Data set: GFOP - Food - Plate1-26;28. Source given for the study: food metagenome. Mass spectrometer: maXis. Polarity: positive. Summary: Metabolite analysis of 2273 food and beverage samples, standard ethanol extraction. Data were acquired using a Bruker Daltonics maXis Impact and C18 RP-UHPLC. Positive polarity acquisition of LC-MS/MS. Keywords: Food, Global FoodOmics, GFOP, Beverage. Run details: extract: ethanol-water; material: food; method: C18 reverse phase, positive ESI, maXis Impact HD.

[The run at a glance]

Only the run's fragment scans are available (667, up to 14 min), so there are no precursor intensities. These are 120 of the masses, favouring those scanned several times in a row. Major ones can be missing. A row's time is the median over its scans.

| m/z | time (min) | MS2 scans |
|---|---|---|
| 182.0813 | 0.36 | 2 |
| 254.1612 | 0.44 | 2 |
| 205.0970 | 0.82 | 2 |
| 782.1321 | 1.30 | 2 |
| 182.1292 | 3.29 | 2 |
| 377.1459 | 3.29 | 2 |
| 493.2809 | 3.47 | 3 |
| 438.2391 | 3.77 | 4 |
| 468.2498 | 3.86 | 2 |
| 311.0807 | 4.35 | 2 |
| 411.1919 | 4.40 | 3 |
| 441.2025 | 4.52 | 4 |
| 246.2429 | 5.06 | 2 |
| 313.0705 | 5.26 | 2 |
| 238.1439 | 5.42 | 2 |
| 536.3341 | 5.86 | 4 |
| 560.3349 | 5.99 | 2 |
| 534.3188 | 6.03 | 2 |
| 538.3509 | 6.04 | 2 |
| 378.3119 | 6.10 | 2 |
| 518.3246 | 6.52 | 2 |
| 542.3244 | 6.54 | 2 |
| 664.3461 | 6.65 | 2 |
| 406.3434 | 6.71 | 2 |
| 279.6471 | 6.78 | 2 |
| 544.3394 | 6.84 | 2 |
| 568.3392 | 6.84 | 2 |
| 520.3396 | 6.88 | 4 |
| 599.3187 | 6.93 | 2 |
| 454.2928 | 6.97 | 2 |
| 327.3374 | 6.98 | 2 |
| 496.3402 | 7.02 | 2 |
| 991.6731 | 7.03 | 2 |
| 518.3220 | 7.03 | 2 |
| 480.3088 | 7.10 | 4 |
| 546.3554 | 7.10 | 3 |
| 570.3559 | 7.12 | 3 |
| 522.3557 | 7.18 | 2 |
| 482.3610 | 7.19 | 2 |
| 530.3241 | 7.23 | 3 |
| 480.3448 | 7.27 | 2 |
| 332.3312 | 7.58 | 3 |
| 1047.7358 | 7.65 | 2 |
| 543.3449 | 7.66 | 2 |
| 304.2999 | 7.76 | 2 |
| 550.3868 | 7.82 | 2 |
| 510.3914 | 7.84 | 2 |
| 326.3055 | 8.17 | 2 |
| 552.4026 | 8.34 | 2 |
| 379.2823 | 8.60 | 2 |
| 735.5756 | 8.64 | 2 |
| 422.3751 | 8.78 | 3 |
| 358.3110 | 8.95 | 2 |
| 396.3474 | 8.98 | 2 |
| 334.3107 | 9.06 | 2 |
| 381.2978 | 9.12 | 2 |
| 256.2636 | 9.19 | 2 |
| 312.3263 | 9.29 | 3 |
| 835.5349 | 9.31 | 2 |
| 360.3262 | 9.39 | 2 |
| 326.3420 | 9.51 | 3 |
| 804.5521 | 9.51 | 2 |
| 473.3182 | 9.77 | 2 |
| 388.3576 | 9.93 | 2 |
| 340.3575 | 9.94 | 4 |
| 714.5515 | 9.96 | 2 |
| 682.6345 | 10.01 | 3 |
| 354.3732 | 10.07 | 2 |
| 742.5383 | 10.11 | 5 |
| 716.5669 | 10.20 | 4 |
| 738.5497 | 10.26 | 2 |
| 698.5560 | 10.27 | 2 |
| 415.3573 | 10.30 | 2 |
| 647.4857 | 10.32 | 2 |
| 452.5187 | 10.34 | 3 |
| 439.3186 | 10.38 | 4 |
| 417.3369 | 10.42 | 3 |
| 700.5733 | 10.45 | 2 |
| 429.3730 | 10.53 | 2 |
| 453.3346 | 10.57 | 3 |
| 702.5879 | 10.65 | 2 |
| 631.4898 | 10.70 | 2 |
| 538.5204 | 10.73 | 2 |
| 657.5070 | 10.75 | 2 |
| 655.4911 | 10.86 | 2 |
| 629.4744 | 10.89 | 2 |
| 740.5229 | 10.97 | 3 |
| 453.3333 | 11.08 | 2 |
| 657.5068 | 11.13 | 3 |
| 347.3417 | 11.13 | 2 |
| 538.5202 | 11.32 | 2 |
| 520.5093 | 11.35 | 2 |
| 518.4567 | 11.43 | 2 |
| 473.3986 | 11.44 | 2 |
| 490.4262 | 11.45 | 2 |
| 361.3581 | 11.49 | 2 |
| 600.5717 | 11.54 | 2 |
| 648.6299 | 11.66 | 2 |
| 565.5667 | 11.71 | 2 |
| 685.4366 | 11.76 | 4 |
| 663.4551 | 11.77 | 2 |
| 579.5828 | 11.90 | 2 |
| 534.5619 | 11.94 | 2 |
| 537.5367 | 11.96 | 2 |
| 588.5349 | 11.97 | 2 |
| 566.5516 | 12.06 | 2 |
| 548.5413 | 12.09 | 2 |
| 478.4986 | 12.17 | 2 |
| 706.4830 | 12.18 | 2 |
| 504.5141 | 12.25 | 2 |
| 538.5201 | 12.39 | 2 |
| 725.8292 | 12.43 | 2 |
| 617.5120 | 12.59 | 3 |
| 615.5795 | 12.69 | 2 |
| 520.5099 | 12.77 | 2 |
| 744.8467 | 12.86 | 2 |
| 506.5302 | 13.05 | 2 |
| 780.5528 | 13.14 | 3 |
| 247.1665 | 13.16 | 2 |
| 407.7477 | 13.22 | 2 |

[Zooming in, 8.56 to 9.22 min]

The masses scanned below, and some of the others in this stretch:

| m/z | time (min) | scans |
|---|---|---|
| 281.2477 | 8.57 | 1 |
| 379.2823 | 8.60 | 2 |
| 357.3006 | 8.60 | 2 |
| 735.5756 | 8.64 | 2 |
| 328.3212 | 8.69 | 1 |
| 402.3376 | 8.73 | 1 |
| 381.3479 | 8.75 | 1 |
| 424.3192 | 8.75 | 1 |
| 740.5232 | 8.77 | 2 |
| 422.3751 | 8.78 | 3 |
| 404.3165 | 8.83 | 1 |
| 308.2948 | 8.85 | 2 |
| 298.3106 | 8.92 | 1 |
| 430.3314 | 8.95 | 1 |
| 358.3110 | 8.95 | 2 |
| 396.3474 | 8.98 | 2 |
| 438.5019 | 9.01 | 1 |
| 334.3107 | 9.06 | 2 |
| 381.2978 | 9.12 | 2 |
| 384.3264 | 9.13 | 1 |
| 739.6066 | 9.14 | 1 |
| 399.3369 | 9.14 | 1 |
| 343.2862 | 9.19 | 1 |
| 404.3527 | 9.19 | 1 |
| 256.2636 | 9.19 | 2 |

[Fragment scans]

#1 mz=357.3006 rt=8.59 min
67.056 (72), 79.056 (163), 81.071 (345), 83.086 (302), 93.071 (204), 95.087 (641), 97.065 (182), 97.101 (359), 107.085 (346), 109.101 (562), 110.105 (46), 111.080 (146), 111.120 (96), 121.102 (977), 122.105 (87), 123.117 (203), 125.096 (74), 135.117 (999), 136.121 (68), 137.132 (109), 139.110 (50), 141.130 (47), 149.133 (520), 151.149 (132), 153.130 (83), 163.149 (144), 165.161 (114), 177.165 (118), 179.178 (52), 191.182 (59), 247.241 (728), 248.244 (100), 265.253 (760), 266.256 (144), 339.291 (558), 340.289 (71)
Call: Lipid MG 18:1 (C21H40O4, [M+H]+), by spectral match. Class: monoacylglycerol.

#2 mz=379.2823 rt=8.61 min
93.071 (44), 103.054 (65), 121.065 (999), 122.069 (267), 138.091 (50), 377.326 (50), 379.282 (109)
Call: Elutes with scan 1, and together they fit one molecule, C21H40O4, as [M+H]+ there and [M+Na]+ here. [M+Na]+ of MG 18:1, C21H40O4. This ion alone may not settle the call. (p = 0.91)

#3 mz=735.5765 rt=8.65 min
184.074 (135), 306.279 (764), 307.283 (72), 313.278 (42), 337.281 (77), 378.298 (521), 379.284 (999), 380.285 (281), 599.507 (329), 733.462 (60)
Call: Appears at about the same time as scan 1, and together they fit one molecule, C21H40O4, as [M+H]+ there and [2M+Na]+ here. That would make the ion C42H80NaO8+.

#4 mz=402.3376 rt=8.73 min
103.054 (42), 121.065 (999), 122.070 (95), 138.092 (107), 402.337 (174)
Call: Likely formula C26H43NO2 ([M+H]+, ion C26H44NO2+). (p = 0.93) Likely class: Phenols.

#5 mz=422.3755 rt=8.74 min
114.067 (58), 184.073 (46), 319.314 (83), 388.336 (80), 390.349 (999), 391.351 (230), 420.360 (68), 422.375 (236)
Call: Precursor loses CH4O to 390.349. Small ions: 114.067 C4H8N3O+. Candidate ion formulas, none certain: C25H48N3O2+, score 0.09. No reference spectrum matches.

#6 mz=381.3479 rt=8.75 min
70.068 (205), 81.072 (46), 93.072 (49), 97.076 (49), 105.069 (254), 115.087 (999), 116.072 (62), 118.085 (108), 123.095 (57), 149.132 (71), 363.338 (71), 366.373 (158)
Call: Best ion formula, uncertain: C23H45N2O2+. (p = 0.85)

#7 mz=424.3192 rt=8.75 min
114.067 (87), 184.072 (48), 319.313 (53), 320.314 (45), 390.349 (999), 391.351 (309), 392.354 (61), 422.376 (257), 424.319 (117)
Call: Appears at about the same time as scan 4, and the two masses fit one molecule, C26H43NO2, as [M+H]+ there and [M+Na]+ here. So this ion is probably C26H43NNaO2+.

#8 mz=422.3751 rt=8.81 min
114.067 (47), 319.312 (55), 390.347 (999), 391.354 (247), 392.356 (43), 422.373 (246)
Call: Best ion formula, uncertain: C25H48N3O2+. This ion alone may not settle the call.

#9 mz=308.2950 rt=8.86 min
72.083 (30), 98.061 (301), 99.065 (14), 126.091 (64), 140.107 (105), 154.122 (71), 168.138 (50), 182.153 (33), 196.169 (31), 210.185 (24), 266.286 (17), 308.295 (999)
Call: Assigned product ions: 154.122 C9H16NO+, 140.107 C8H14NO+, 98.061 C5H8NO+. A weak lead: FA 16:1 amide of pyrrolidine, C20H37NO, [M+H]+. (p = 0.66)

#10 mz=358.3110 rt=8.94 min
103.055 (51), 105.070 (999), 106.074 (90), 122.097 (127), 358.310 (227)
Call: Likely formula C24H39NO ([M+H]+, ion C24H40NO+). (p = 0.94)

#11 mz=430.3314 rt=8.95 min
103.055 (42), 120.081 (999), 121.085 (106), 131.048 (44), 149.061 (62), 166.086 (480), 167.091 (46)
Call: Likely formula C27H43NO3 ([M+H]+, ion C27H44NO3+). (p = 1.00) Likely class: Carboxylic acids and derivatives.

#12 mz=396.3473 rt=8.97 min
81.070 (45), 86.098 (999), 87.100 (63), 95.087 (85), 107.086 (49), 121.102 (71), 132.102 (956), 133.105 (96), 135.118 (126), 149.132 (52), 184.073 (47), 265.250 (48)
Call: Ion formula C24H46NO3+; adduct and structure open. A better scan would help confirm this.

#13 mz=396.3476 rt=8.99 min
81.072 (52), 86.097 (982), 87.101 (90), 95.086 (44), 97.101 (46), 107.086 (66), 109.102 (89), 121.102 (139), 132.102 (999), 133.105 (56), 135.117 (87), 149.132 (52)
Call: FA 18:1 amide of leucine, C24H45NO3, [M+H]+ (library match). Class: N-acyl amide.

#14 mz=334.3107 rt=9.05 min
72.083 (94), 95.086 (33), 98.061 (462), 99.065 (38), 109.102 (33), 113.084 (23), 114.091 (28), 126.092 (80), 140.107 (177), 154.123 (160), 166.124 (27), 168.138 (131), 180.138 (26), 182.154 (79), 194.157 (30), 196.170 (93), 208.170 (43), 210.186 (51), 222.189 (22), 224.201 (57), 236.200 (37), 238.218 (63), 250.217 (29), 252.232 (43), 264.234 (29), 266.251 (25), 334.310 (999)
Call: Assigned product ions: 154.123 C9H16NO+, 140.107 C8H14NO+, 98.061 C5H8NO+. Ion formula C22H40NO+; adduct and structure open. (p = 1.00) Likely class: Pyrrolidines.

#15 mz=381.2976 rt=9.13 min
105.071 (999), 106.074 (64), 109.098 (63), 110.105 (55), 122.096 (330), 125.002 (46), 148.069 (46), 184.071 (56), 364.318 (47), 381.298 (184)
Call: Probably MG 18:0, C21H42O4, as [M+Na]+. This ion alone may not settle the call. (p = 0.73)

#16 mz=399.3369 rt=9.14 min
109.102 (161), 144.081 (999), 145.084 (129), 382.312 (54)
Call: [M+H]+ of C26H42N2O; a weak lead is N-Palmitoyltryptamine, CCCCCCCCCCCCCCCC(=O)NCCc1c[nH]c2ccccc12 or something close to it. (p = 0.51) Likely class: Indoles and derivatives.

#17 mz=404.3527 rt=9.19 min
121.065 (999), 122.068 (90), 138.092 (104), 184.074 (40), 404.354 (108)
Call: Likely formula C26H45NO2 ([M+H]+, ion C26H46NO2+). (p = 0.99) Likely class: Phenols.

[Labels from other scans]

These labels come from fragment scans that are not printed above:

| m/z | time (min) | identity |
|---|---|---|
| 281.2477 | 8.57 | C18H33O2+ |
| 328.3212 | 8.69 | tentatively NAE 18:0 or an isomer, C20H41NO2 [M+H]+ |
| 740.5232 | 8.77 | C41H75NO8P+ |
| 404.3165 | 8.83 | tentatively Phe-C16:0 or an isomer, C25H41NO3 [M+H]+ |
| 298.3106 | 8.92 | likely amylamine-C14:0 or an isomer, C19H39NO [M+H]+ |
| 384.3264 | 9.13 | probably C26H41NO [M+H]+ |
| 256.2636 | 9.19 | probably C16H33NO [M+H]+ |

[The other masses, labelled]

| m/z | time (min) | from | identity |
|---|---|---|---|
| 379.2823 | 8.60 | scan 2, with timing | probably [M+Na]+ of the molecule that gives 357.3006 (putatively MG 18:1) |
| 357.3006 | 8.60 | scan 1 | putatively MG 18:1, C21H40O4 [M+H]+ |
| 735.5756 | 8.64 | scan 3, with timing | probably [2M+Na]+ of the molecule that gives 357.3006 (putatively MG 18:1) |
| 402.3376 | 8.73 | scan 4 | probably C26H43NO2 [M+H]+ |
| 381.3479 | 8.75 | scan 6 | tentatively C23H45N2O2+ |
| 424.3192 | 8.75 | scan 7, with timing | probably [M+Na]+ of the molecule that gives 402.3376 (C26H43NO2) |
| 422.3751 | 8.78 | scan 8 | tentatively C25H48N3O2+ |
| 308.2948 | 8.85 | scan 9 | tentatively FA 16:1 amide of pyrrolidine, C20H37NO [M+H]+ |
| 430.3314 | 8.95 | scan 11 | probably C27H43NO3 [M+H]+ |
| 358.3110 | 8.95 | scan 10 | probably C24H39NO [M+H]+ |
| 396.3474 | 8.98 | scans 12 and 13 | putatively FA 18:1 amide of leucine, C24H45NO3 [M+H]+ |
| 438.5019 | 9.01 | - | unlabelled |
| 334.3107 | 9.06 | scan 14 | C22H40NO+ |
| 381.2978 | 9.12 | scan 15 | likely MG 18:0, C21H42O4 [M+Na]+ |
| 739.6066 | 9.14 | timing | probably [2M+Na]+ of the molecule that gives 381.2978 (likely MG 18:0) |
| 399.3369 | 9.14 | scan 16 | tentatively N-Palmitoyltryptamine or an isomer, C26H42N2O [M+H]+ |
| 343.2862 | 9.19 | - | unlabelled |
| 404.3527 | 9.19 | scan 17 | probably C26H45NO2 [M+H]+ |

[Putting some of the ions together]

- At 8.60 min, 3 masses probably come from one molecule, putatively MG 18:1 (C21H40O4): 357.3006 [M+H]+, 379.2823 [M+Na]+ and 735.5756 [2M+Na]+.
- At 8.73 min, 2 masses probably come from one molecule, C26H43NO2: 402.3376 [M+H]+ and 424.3192 [M+Na]+.
- At 9.12 min, 2 masses probably come from one molecule, likely MG 18:0 (C21H42O4): 381.2978 [M+Na]+ and 739.6066 [2M+Na]+.